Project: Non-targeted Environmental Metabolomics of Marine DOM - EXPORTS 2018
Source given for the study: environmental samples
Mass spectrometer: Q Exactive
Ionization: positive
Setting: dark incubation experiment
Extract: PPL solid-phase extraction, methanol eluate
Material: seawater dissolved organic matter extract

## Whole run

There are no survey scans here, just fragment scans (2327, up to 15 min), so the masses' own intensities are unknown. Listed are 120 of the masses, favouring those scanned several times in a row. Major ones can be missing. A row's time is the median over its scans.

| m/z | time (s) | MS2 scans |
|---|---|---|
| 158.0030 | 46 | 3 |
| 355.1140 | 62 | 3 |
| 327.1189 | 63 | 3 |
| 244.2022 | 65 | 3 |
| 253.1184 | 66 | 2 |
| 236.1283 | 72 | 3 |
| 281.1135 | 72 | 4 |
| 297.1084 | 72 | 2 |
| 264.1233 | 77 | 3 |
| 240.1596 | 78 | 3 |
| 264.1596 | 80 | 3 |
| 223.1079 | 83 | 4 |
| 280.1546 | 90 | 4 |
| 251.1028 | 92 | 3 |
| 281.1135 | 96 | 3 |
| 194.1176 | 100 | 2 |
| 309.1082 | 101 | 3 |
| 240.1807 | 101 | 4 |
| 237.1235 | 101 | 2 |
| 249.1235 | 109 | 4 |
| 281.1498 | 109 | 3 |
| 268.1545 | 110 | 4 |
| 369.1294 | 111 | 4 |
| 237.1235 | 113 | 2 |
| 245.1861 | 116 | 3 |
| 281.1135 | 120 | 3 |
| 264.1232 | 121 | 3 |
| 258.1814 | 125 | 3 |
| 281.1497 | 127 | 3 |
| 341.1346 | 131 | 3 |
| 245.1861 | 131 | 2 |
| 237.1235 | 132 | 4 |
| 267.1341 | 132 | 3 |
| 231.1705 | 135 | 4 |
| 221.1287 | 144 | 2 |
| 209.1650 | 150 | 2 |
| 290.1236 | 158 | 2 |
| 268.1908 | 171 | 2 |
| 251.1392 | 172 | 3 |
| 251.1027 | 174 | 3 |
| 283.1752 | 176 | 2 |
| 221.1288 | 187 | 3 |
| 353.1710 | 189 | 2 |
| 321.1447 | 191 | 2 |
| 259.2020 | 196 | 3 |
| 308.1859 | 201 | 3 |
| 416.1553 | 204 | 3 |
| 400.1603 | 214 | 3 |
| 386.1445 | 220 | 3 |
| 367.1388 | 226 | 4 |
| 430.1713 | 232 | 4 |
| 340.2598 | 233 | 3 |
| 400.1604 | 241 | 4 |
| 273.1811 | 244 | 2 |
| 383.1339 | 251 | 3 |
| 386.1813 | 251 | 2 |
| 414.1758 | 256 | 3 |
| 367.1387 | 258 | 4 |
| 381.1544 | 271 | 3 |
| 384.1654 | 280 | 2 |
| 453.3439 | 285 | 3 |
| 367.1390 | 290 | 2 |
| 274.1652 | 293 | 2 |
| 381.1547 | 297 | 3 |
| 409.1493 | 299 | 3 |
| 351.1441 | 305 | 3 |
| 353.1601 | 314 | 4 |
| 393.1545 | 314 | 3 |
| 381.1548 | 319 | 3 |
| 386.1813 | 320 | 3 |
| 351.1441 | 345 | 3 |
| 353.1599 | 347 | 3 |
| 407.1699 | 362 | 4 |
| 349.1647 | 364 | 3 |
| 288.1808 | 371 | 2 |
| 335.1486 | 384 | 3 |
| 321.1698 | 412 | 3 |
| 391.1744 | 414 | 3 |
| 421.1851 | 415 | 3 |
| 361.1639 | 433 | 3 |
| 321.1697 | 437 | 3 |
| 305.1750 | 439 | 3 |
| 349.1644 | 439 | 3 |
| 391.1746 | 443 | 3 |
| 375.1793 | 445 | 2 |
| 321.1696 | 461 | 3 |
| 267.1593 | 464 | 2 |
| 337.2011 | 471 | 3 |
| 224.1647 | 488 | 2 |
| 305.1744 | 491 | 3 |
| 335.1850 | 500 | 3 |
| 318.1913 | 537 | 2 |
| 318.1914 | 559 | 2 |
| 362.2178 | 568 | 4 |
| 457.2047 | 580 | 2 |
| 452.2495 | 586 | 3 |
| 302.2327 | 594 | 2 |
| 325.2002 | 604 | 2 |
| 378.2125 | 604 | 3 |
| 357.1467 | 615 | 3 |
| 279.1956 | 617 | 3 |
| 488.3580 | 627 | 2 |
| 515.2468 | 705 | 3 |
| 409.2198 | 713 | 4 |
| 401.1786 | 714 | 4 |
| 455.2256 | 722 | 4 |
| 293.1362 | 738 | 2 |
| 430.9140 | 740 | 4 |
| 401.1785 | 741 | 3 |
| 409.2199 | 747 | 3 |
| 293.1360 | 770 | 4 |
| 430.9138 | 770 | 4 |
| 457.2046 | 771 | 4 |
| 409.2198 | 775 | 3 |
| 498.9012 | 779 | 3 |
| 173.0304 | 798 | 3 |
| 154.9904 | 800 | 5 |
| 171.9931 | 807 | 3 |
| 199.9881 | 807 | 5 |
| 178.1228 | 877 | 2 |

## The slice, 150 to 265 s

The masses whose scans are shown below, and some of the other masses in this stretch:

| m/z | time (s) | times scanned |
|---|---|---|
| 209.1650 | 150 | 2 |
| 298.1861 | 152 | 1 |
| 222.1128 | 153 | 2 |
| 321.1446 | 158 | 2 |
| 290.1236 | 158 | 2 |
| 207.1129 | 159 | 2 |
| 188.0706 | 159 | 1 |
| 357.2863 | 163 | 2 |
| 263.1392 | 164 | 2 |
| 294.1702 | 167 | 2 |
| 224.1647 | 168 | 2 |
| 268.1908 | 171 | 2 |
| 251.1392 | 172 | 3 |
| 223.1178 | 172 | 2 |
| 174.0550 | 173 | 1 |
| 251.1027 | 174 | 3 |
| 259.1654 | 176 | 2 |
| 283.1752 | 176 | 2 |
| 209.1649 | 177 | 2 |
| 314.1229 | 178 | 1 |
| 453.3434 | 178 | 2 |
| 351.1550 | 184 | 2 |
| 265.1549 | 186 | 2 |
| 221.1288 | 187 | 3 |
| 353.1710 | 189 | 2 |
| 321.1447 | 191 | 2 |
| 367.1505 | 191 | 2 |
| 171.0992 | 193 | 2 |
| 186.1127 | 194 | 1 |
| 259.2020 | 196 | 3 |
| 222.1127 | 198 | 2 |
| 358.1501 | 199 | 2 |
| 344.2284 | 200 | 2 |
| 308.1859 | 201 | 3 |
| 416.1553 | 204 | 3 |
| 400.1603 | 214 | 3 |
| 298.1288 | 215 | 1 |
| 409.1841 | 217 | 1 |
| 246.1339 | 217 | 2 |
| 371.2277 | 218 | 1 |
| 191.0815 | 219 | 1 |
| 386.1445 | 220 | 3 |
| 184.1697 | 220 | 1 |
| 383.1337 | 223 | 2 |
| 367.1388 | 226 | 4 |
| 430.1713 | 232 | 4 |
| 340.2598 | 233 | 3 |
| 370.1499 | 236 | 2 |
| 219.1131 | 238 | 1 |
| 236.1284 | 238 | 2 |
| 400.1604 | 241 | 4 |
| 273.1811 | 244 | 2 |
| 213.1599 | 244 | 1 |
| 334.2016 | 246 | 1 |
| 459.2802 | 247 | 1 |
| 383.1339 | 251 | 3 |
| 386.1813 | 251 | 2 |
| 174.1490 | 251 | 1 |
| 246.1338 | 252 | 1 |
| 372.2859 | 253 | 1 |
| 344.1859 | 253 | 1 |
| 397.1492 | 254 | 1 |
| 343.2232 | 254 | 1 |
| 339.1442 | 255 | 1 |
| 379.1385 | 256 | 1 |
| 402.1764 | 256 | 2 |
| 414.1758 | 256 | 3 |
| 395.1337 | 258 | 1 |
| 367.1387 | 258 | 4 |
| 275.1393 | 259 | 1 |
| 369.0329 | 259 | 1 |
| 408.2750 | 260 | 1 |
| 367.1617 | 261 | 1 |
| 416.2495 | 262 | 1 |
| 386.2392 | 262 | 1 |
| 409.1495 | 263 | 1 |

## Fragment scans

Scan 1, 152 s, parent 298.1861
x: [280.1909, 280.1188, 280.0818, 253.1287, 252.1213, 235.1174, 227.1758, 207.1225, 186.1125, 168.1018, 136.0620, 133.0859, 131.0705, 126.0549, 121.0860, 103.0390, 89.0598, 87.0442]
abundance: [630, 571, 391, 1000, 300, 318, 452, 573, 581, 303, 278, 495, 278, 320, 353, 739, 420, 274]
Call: The ion is C12H28NO7+. Confidence 0.96.
Peak formulas, by exact mass: 87.0442 C4H7O2+; 89.0598 C4H9O2+; 103.0390 C4H7O3+; 121.0860 C5H13O3+; 131.0705 C6H11O3+; 133.0859 C6H13O3+; 168.1018 C9H14NO2+; 186.1125 C9H16NO3+; 207.1225 C9H19O5+; 235.1174 C10H19O6+; 253.1287 C10H21O7+

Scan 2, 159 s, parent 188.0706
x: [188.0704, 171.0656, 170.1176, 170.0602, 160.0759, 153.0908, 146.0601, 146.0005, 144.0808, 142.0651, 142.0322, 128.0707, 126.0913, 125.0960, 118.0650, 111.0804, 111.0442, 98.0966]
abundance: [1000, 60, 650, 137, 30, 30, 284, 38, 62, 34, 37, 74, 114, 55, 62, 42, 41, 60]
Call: The ion is C11H10NO2+.

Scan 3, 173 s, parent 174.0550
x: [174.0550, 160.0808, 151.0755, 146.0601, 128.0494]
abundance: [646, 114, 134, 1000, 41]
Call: The ion is C10H8NO2+. Confidence 1.00.
Peak formulas, by exact mass: 128.0494 C9H6N+; 146.0601 C9H8NO+; 174.0550 C10H8NO2+ (precursor)
Candidates, with the chance of each: (2-oxo-2,3-dihydro-1H-indol-3-yl)acetic acid, O=C(O)CC1C(O)=Nc2ccccc21 as [M+H-H2O]+, p=26%; 2-quinolinecarboxylic acid, O=C(O)c1ccc2ccccc2n1 as [M+H]+, p=4%; none of these, p=70%

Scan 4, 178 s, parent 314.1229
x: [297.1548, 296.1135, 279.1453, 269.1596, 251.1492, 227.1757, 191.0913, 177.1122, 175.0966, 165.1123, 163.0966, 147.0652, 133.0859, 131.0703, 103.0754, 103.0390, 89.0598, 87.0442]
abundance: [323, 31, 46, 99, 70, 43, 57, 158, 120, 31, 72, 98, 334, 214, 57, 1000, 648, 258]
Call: The ion is C14H20NO7+. Confidence 0.91.
Peak formulas, by exact mass: 87.0442 C4H7O2+; 89.0598 C4H9O2+; 103.0390 C4H7O3+; 103.0754 C5H11O2+; 131.0703 C6H11O3+; 133.0859 C6H13O3+; 147.0652 C6H11O4+; 163.0966 C7H15O4+; 175.0966 C8H15O4+; 177.1122 C8H17O4+; 191.0913 C8H15O5+

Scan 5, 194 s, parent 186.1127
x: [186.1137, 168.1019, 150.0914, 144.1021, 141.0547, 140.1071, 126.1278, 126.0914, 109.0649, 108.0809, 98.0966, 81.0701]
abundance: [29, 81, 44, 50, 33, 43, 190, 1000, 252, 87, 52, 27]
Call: The ion is C9H16NO3+. Confidence 1.00.
Peak formulas, by exact mass: 98.0966 C6H12N+; 108.0809 C7H10N+; 109.0649 C7H9O+; 126.0914 C7H12NO+; 140.1071 C8H14NO+; 144.1021 C7H14NO2+; 150.0914 C9H12NO+; 168.1019 C9H14NO2+; 186.1137 C9H16NO3+ (precursor)

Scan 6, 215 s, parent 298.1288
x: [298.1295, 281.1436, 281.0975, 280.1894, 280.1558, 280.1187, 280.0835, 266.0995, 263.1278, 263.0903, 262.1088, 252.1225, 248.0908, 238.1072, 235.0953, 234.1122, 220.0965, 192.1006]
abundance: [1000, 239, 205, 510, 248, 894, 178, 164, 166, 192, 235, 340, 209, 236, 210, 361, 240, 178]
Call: The ion is C14H20NO6+. Confidence 0.96.
Peak formulas, by exact mass: 220.0965 C12H14NO3+; 234.1122 C13H16NO3+; 238.1072 C12H16NO4+; 252.1225 C13H18NO4+; 280.1187 C14H18NO5+; 298.1295 C14H20NO6+ (precursor)

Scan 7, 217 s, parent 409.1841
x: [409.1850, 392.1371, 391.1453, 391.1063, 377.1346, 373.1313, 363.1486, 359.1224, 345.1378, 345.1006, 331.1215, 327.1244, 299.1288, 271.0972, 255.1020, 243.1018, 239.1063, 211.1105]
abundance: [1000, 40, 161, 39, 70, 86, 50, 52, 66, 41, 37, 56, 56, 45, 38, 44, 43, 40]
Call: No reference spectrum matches. No formula scored well.

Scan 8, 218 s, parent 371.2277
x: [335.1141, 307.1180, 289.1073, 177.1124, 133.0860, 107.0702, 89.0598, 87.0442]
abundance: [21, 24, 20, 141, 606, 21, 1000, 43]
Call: [M+H]+ of C16H34O9: Octaethylene glycol, OCCOCCOCCOCCOCCOCCOCCOCCO. Confidence 0.91. Likely class: Organooxygen compounds.
Peak formulas, by exact mass: 87.0442 C4H7O2+; 89.0598 C4H9O2+ (*CCOCCO); 133.0860 C6H13O3+ (*CCOCCOCCO); 177.1124 C8H17O4+ (*CCOCCOCCOCCO)
Candidates for C16H34O9 [M+H]+, with the chance of each: Octaethylene glycol, OCCOCCOCCOCCOCCOCCOCCOCCO, p=91%; none of these, p=9%

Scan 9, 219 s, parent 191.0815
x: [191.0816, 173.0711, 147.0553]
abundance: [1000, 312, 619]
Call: C10H11N2O2+; most likely C10H10N2O2 as [M+H]+. No structure assigned. Confidence 0.90.
Peak formulas, by exact mass: 147.0553 C8H7N2O+; 173.0711 C10H9N2O+; 191.0816 C10H11N2O2+ (precursor)
Candidates for C10H10N2O2 [M+H]+, with the chance of each: 3-(2-Hydroxyethyl)quinazolin-4(3H)-one, O=c1c2ccccc2ncn1CCO, p=10%; 2-[(1S)-1-hydroxyethyl]-1H-quinazolin-4-one, CC(O)c1nc(O)c2ccccc2n1, p=5%; none of these, p=85%

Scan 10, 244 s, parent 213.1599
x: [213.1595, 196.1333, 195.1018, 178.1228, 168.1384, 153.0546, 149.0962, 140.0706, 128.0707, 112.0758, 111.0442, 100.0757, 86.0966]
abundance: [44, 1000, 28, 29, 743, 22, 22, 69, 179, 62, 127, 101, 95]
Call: The ion is C11H21N2O2+. Confidence 1.00.
Peak formulas, by exact mass: 86.0966 C5H12N+; 100.0757 C5H10NO+; 111.0442 C6H7O2+; 112.0758 C6H10NO+; 128.0707 C6H10NO2+; 140.0706 C7H10NO2+; 168.1384 C10H18NO+; 196.1333 C11H18NO2+; 213.1595 C11H21N2O2+ (precursor)

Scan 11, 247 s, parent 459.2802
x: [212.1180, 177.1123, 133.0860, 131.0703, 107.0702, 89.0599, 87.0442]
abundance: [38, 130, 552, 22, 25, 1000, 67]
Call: The ion is C20H43O11+. Confidence 0.98. Likely class: Organooxygen compounds.
Peak formulas, by exact mass: 87.0442 C4H7O2+; 89.0599 C4H9O2+; 133.0860 C6H13O3+; 177.1123 C8H17O4+

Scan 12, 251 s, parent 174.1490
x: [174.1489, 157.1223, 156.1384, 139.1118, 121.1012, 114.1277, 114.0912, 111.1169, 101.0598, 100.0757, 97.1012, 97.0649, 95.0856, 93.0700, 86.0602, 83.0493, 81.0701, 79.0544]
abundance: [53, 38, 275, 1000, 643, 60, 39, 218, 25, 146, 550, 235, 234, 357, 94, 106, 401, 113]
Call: The ion is C9H20NO2+. Confidence 1.00. Likely class: Fatty Acyls.
Peak formulas, by exact mass: 79.0544 C6H7+; 81.0701 C6H9+; 83.0493 C5H7O+; 86.0602 C4H8NO+; 93.0700 C7H9+; 95.0856 C7H11+; 97.0649 C6H9O+; 97.1012 C7H13+; 100.0757 C5H10NO+; 111.1169 C8H15+; 114.1277 C7H16N+; 121.1012 C9H13+; 139.1118 C9H15O+; 156.1384 C9H18NO+; 174.1489 C9H20NO2+ (precursor)

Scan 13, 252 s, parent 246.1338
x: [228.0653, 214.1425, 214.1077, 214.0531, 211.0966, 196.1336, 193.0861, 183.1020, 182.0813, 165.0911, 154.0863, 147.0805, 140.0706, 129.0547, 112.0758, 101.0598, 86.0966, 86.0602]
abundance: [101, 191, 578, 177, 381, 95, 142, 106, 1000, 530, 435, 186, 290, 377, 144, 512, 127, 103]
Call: C11H20NO5+; most likely C11H19NO5 as [M+H]+. No structure assigned. Confidence 0.84.
Peak formulas, by exact mass: 86.0602 C4H8NO+; 86.0966 C5H12N+; 101.0598 C5H9O2+; 112.0758 C6H10NO+; 129.0547 C6H9O3+; 140.0706 C7H10NO2+; 147.0805 C10H11O+; 154.0863 C8H12NO2+; 165.0911 C10H13O2+; 182.0813 C9H12NO3+; 183.1020 C10H15O3+; 193.0861 C11H13O3+; 211.0966 C11H15O4+; 214.1077 C10H16NO4+

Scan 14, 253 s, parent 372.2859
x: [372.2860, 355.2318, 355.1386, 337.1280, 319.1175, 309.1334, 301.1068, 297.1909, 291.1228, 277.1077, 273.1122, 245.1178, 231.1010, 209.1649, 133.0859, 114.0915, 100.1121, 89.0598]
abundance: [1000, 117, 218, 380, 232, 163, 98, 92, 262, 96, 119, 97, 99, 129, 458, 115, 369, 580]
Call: The ion is C19H38N3O4+. A better scan would help confirm this.

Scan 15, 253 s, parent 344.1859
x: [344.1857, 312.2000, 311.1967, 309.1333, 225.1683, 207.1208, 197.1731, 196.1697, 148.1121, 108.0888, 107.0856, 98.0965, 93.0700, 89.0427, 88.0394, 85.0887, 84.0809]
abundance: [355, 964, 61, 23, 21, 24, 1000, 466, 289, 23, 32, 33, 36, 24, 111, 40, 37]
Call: Ion formula probably C20H26NO4+. Some main peaks are unassigned, so the spectrum may be mixed.

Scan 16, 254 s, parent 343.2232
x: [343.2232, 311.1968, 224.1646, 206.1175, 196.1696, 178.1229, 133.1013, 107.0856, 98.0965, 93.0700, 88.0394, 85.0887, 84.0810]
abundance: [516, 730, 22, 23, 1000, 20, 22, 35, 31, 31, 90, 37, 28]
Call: Ion formula probably C17H31N2O5+. A better scan would help confirm this. Confidence 0.80.
Peak formulas, by exact mass: 88.0394 C3H6NO2+; 196.1696 C12H22NO+; 311.1968 C16H27N2O4+; 343.2232 C17H31N2O5+ (precursor)

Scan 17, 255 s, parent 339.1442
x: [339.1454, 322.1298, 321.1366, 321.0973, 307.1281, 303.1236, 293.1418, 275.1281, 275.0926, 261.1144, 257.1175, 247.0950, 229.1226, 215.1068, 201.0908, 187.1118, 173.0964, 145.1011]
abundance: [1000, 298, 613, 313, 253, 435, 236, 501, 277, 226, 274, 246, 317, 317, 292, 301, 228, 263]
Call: C17H23O7+; most likely C17H22O7 as [M+H]+. No structure assigned. Confidence 0.93.
Peak formulas, by exact mass: 145.1011 C11H13+; 173.0964 C12H13O+; 187.1118 C13H15O+; 201.0908 C13H13O2+; 215.1068 C14H15O2+; 229.1226 C15H17O2+; 257.1175 C16H17O3+; 275.0926 C15H15O5+; 275.1281 C16H19O4+; 303.1236 C17H19O5+; 339.1454 C17H23O7+ (precursor)

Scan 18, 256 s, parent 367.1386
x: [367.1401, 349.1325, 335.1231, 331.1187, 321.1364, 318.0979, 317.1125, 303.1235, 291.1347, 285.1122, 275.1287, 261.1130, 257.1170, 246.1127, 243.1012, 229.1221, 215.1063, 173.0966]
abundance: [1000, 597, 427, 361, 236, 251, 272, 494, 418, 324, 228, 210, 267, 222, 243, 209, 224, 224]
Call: C18H23O8+; most likely C18H22O8 as [M+H]+. No structure assigned. Confidence 0.92.
Peak formulas, by exact mass: 173.0966 C12H13O+; 215.1063 C14H15O2+; 229.1221 C15H17O2+; 243.1012 C15H15O3+; 257.1170 C16H17O3+; 261.1130 C15H17O4+; 275.1287 C16H19O4+; 285.1122 C17H17O4+; 303.1235 C17H19O5+; 331.1187 C18H19O6+; 367.1401 C18H23O8+ (precursor)

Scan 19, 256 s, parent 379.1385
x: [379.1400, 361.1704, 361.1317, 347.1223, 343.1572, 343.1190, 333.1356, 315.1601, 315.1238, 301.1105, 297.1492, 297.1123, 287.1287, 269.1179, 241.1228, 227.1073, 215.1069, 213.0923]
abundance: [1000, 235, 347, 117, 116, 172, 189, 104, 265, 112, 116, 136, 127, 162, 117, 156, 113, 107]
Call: The ion is C19H23O8+. Confidence 0.98.
Peak formulas, by exact mass: 215.1069 C14H15O2+; 227.1073 C15H15O2+; 241.1228 C16H17O2+; 269.1179 C17H17O3+; 287.1287 C17H19O4+; 297.1123 C18H17O4+; 315.1238 C18H19O5+; 379.1400 C19H23O8+ (precursor)

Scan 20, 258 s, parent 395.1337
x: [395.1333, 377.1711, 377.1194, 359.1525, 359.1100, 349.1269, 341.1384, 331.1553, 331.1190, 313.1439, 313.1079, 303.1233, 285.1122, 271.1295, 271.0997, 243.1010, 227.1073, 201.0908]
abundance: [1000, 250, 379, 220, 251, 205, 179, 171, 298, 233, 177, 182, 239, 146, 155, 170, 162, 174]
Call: C19H23O9+; most likely C19H22O9 as [M+H]+. No structure assigned. Confidence 0.87.
Peak formulas, by exact mass: 201.0908 C13H13O2+; 227.1073 C15H15O2+; 243.1010 C15H15O3+; 285.1122 C17H17O4+; 303.1233 C17H19O5+; 313.1079 C18H17O5+; 395.1333 C19H23O9+ (precursor)

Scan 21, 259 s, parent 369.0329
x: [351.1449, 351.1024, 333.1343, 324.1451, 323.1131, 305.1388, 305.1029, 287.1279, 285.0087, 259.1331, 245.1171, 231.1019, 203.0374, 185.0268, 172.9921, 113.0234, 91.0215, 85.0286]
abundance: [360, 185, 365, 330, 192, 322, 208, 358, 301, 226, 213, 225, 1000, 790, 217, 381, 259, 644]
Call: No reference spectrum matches. No formula scored well. Fragments with one fitting formula: 113.0234 C5H5O3+, 85.0286 C4H5O2+.

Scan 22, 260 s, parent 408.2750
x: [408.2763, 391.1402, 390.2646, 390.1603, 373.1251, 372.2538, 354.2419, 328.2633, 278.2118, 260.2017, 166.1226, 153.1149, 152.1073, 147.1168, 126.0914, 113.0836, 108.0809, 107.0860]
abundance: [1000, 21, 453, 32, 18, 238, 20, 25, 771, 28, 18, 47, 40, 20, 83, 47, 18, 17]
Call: The ion is C23H38NO5+. Confidence 0.91.
Peak formulas, by exact mass: 126.0914 C7H12NO+; 152.1073 C9H14NO+; 278.2118 C17H28NO2+; 372.2538 C23H34NO3+; 390.2646 C23H36NO4+; 408.2763 C23H38NO5+ (precursor)

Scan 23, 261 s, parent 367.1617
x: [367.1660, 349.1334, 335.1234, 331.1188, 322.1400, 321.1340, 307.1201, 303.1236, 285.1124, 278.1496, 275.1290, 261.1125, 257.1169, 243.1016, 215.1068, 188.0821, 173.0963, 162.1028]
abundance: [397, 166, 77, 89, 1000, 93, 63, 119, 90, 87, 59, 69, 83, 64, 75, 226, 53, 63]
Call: Ion formula probably C16H23N4O6+. A better scan would help confirm this. Confidence 0.74.
Peak formulas, by exact mass: 162.1028 C9H12N3+; 173.0963 C12H13O+; 188.0821 C10H10N3O+; 215.1068 C14H15O2+; 278.1496 C14H20N3O3+; 322.1400 C15H20N3O5+

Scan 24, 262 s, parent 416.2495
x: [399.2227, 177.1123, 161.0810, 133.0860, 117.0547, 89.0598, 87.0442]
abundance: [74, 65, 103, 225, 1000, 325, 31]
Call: [M+NH4]+ of C17H34O10; a weak lead is COC(=O)COCCOCCOCCOCCOCCOCCOCCO or something close to it. Confidence 0.52. Likely class: Carboxylic acids and derivatives.
Peak formulas, by exact mass: 89.0598 C4H9O2+; 117.0547 C5H9O3+; 133.0860 C6H13O3+; 161.0810 C7H13O4+; 177.1123 C8H17O4+; 399.2227 C17H35O10+
Candidates for C17H34O10 [M+NH4]+, with the chance of each: COC(=O)COCCOCCOCCOCCOCCOCCOCCO, p=38%; none of these, p=62%

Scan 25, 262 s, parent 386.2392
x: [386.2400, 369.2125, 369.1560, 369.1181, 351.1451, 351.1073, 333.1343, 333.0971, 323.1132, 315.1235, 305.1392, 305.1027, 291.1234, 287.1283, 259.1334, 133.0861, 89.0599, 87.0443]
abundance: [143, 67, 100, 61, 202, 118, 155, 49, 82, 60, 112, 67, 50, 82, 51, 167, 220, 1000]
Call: C16H36NO9+; most likely C16H32O9 as [M+NH4]+. No structure assigned. Confidence 0.97.
Peak formulas, by exact mass: 87.0443 C4H7O2+; 89.0599 C4H9O2+; 133.0861 C6H13O3+; 369.2125 C16H33O9+; 386.2400 C16H36NO9+ (precursor)

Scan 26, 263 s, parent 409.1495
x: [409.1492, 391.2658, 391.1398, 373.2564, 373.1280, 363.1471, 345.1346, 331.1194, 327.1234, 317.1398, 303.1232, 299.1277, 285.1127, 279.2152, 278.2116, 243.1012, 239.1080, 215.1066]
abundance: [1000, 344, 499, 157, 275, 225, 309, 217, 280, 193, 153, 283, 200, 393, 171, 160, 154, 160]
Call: [M+H]+ of C20H24O9; a weak lead is Eurycomanone, C=C1C(O)C2(O)OCC34C(CC5C(C)=CC(=O)C(O)C5(C)C23)OC(=O)C(O)C14O or something close to it. Confidence 0.53.
Peak formulas, by exact mass: 215.1066 C14H15O2+; 243.1012 C15H15O3+; 285.1127 C17H17O4+; 299.1277 C18H19O4+; 303.1232 C17H19O5+; 327.1234 C19H19O5+; 373.1280 C20H21O7+; 391.1398 C20H23O8+; 409.1492 C20H25O9+ (precursor)

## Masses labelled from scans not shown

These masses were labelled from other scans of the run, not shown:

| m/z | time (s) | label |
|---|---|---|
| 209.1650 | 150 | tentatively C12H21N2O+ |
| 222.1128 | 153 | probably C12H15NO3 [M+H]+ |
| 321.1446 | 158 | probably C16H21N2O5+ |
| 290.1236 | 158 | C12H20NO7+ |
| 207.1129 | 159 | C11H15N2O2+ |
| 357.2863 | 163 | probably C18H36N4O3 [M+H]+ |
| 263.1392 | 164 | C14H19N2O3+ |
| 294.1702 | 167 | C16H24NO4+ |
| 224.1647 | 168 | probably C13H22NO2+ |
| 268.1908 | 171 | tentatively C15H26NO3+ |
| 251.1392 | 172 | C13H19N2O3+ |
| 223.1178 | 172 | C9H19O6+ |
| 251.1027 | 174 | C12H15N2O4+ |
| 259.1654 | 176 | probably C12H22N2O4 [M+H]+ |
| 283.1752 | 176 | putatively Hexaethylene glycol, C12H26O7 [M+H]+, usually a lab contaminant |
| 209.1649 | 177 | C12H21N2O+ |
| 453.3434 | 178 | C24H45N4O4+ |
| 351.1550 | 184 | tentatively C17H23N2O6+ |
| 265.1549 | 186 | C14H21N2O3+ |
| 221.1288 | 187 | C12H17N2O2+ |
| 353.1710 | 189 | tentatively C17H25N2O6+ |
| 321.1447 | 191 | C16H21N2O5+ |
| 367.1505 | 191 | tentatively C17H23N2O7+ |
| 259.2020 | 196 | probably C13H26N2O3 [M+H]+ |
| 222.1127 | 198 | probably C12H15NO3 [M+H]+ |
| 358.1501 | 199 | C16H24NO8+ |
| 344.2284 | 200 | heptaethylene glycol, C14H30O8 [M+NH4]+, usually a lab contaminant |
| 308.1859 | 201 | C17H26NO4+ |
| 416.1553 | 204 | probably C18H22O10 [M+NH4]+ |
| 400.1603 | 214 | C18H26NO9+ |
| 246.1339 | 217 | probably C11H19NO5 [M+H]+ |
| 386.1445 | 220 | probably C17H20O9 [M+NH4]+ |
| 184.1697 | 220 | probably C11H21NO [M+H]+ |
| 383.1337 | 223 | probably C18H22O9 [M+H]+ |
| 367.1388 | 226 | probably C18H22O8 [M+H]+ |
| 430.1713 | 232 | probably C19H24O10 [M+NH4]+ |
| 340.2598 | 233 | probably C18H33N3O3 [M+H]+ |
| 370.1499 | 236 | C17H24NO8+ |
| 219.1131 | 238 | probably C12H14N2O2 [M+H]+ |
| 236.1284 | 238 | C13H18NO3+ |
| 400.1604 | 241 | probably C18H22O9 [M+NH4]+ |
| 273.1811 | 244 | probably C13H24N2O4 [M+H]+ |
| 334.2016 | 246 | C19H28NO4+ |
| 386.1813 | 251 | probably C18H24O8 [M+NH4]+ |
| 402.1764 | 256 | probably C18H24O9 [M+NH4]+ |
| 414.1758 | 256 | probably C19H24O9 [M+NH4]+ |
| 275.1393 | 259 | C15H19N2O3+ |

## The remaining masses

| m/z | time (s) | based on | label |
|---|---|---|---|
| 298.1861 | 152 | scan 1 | C12H28NO7+ |
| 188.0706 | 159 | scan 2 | probably C11H10NO2+ |
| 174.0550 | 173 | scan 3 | C10H8NO2+ |
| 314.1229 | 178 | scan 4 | C14H20NO7+ |
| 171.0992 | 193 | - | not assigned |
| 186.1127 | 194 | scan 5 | C9H16NO3+ |
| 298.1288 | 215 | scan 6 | C14H20NO6+ |
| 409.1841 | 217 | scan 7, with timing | probably [M+K]+ of the molecule that gives 371.2277 (Octaethylene glycol), usually a lab contaminant |
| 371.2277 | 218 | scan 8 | Octaethylene glycol, C16H34O9 [M+H]+, usually a lab contaminant |
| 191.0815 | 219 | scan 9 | probably C10H10N2O2 [M+H]+ |
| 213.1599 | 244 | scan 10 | C11H21N2O2+ |
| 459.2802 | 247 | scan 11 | C20H43O11+, in a PEG-type series, so probably a contaminant |
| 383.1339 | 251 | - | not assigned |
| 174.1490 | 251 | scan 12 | C9H20NO2+ |
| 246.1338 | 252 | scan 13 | probably C11H19NO5 [M+H]+ |
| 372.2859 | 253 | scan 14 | probably C19H38N3O4+ |
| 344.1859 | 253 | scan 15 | tentatively C20H26NO4+ (the spectrum may be mixed) |
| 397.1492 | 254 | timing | probably [M+H]+ of the molecule that gives 414.1758 (C19H24O9) |
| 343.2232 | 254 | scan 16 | tentatively C17H31N2O5+ |
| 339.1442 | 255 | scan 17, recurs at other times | probably C17H22O7 [M+H]+ (perhaps background, or a peak's tail) |
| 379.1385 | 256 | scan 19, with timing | probably [M+H-H2O]+ of the molecule that gives 414.1758 (C19H24O9) |
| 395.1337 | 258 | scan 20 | probably C19H22O9 [M+H]+ |
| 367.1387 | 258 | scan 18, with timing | probably [M+H-H2O]+ of the molecule that gives 402.1764 (C18H24O9) |
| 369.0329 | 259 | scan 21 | not assigned |
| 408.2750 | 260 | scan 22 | C23H38NO5+ |
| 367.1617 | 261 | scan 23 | tentatively C16H23N4O6+ |
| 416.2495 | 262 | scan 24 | tentatively COC(=O)COCCOCCOCCOCCOCCOCCOCCO or an isomer, C17H34O10 [M+NH4]+, usually a lab contaminant |
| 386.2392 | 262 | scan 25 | probably C16H32O9 [M+NH4]+ |
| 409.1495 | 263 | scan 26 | tentatively Eurycomanone or an isomer, C20H24O9 [M+H]+ |

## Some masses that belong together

- At 218 s, 2 masses probably come from one molecule, Octaethylene glycol (C16H34O9), usually a lab contaminant: 371.2277 [M+H]+ and 409.1841 [M+K]+.
- At 256 s, 2 masses probably come from one molecule, C18H24O9: 402.1764 [M+NH4]+ and 367.1387 [M+H-H2O]+.
- At 256 s, 3 masses probably come from one molecule, C19H24O9: 414.1758 [M+NH4]+, 397.1492 [M+H]+ and 379.1385 [M+H-H2O]+.